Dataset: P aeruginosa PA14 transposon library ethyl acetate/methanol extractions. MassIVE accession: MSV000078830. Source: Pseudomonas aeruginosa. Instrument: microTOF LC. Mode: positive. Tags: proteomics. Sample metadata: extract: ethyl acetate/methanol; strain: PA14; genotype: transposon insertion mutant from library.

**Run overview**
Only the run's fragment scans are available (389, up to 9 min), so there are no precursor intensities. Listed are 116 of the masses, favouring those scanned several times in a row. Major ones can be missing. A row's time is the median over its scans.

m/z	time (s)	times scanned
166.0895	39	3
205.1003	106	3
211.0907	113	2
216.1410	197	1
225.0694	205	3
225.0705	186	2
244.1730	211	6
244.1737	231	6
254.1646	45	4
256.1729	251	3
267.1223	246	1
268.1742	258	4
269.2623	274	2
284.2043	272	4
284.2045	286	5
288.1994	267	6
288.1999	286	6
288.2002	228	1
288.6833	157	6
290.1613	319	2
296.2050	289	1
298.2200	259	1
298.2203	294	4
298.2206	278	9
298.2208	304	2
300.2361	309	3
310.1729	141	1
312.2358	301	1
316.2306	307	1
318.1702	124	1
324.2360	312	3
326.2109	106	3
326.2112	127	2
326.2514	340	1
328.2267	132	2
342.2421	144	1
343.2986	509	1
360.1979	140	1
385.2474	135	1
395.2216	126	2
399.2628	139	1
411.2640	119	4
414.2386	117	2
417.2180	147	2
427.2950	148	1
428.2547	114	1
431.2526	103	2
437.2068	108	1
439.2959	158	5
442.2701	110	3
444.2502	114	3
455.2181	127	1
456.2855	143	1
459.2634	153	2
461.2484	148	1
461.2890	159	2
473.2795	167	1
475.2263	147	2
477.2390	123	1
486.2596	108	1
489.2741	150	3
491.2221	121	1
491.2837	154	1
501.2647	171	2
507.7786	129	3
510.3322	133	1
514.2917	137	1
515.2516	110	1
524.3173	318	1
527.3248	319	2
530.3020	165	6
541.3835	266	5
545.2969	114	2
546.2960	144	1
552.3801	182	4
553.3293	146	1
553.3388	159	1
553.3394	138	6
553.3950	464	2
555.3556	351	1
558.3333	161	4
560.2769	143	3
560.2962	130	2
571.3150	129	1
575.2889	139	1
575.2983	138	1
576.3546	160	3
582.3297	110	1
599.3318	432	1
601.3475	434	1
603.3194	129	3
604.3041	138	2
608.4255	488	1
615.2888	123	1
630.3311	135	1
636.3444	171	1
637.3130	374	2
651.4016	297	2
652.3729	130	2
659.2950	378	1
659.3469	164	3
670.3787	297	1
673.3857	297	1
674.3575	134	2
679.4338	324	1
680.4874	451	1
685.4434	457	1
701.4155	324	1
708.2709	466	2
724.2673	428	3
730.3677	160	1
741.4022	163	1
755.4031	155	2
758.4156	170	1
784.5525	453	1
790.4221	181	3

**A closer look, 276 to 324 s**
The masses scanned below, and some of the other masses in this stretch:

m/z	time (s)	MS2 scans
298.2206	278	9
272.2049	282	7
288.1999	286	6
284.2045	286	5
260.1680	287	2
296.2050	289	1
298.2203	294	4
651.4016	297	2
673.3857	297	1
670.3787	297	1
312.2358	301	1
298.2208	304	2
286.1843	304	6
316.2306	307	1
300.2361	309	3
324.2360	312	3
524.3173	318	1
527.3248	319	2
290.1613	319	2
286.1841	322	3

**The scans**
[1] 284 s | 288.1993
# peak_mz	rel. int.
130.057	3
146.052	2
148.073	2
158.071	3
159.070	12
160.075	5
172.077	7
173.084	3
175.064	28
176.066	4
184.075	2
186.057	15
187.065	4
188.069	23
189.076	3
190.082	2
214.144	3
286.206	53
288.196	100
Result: Best ion formula, uncertain: C18H26NO2+.

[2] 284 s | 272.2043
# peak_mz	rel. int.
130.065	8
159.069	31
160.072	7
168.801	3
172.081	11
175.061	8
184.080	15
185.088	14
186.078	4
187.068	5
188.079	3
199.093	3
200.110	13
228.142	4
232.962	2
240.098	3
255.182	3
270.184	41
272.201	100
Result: Best ion formula, uncertain: C18H26NO+. This scan alone may not settle the call.

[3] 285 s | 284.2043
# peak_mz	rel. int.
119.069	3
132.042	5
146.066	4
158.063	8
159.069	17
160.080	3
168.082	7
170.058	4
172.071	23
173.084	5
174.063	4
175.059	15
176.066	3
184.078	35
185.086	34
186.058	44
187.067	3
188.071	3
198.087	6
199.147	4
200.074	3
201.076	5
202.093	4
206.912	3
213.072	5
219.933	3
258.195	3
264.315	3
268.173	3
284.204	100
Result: Best ion formula, uncertain: C19H26NO+. This scan alone may not settle the call.

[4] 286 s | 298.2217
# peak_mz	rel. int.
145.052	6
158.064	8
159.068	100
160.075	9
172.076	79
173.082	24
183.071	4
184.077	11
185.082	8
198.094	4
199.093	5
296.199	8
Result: Tentatively CCCCCCCCC=CCc1cc(=O)c2ccccc2[nH]1 or a related isomer (C20H27NO, [M+H]+). Class: Quinolines and derivatives.
Assigned peaks:
  160.075 C10H10NO+
  172.076 C11H10NO+
  184.077 C12H10NO+

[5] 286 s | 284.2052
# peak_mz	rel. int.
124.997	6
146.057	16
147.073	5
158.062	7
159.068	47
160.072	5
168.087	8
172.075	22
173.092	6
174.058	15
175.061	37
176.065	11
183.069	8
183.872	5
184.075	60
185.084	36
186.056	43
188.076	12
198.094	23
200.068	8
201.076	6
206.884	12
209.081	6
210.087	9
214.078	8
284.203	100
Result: Probably not a sample metabolite as such: calcium adduct ion, CaC13H30N3O+.

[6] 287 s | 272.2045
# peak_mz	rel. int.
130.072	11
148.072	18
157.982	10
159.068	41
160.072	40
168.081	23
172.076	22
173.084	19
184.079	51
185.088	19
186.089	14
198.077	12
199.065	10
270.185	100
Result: Best ion formula, uncertain: C18H26NO+. This scan alone may not settle the call.

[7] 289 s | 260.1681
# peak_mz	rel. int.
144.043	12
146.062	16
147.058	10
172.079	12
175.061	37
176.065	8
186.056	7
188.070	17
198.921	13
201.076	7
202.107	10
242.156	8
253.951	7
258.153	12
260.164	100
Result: Best ion formula, uncertain: C16H22NO2+. This scan alone may not settle the call.

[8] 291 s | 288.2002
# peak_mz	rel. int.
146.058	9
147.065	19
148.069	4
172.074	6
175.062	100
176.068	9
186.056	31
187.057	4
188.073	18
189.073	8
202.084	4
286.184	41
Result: Probably not a sample metabolite as such: calcium adduct ion, CaC17H30N+.

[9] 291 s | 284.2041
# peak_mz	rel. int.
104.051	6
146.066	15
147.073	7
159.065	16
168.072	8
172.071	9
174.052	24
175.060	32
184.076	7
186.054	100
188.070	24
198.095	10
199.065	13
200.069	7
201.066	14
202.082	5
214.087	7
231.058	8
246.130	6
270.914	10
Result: Probably not a sample metabolite as such: calcium adduct ion, CaC13H30N3O+.

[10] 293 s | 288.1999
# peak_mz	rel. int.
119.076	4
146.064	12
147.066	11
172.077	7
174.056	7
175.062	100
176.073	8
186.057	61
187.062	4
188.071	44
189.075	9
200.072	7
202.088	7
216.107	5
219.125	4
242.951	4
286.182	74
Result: Probably not a sample metabolite as such: calcium adduct ion, CaC17H30N+.

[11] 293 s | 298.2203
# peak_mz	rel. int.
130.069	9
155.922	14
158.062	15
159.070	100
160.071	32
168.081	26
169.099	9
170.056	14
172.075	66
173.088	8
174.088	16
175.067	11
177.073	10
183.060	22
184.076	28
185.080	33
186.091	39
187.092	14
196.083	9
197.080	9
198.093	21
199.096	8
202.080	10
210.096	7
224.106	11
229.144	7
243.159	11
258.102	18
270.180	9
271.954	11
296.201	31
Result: Best ion formula, uncertain: C20H28NO+. This scan alone may not settle the call.

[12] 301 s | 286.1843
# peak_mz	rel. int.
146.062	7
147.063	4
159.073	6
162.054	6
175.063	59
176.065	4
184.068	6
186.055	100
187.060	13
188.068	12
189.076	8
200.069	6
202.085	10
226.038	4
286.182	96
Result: Probably not a sample metabolite as such: calcium adduct ion, CaC15H29NNa+.

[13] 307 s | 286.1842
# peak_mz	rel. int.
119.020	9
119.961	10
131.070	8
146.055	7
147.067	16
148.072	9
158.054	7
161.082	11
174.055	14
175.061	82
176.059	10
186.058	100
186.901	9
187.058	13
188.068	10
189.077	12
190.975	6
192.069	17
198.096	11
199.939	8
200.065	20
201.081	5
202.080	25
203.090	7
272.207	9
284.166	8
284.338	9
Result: Best ion formula, uncertain: C18H24NO2+. This scan alone may not settle the call.

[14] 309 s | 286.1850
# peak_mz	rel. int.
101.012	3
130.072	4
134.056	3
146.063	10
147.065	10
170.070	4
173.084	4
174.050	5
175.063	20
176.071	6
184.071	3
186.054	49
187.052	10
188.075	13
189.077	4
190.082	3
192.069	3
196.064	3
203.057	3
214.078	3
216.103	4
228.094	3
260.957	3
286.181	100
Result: Probably not a sample metabolite as such: calcium adduct ion, CaC15H29NNa+.

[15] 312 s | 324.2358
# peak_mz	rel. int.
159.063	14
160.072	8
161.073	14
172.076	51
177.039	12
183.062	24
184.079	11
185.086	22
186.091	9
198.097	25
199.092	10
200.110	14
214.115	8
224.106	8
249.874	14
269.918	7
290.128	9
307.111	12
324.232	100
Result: Best ion formula, uncertain: C22H30NO+. This scan alone may not settle the call. Much of the strong signal is not assigned to this ion.

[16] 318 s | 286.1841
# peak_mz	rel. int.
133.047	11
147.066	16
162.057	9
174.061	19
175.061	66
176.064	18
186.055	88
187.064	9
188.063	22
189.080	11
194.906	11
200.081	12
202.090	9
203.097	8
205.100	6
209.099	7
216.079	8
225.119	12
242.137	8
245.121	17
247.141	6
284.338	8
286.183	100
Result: C18H24NO2+; most likely C18H23NO2 as [M+H]+. No structure assigned. This scan alone may not settle the call.
Structure candidates for C18H23NO2 [M+H]+, most likely first:
  1-hydroxy-2-(non-1-en-1-yl)quinolin-4-one, CCCCCCCC=Cc1cc(=O)c2ccccc2n1O (0.27)
  CCCCCCCC=Cc1[nH]c2ccccc2c(=O)c1O (in silico) (0.05)
  none of these (0.68)
Assigned peaks:
  186.055 C11H8NO2+
  205.100 C16H13+
  286.183 precursor

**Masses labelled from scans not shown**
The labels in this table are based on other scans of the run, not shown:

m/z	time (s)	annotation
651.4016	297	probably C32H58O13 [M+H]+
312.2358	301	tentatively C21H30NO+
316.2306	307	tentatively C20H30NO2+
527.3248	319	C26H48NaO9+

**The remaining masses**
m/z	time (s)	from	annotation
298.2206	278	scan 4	tentatively CCCCCCCCC=CCc1cc(=O)c2ccccc2[nH]1 or an isomer, C20H27NO [M+H]+
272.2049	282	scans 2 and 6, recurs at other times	tentatively C18H26NO+ (perhaps background, or a peak's tail)
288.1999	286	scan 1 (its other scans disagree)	tentatively C18H26NO2+
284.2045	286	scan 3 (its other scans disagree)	tentatively C19H26NO+
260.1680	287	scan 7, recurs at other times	tentatively C16H22NO2+ (perhaps background, or a peak's tail)
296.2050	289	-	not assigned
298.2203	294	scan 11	tentatively C20H28NO+
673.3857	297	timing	probably [M+Na]+ of the molecule that gives 651.4016 (C32H58O13)
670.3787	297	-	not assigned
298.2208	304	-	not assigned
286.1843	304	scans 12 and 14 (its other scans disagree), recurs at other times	probably a calcium adduct ion (perhaps background, or a peak's tail)
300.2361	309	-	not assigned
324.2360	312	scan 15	tentatively C22H30NO+ (the spectrum may be mixed)
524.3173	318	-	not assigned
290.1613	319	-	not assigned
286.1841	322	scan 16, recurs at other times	probably C18H23NO2 [M+H]+ (perhaps background, or a peak's tail)

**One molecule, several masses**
- At 297 s, 2 masses probably come from one molecule, C32H58O13: 651.4016 [M+H]+ and 673.3857 [M+Na]+.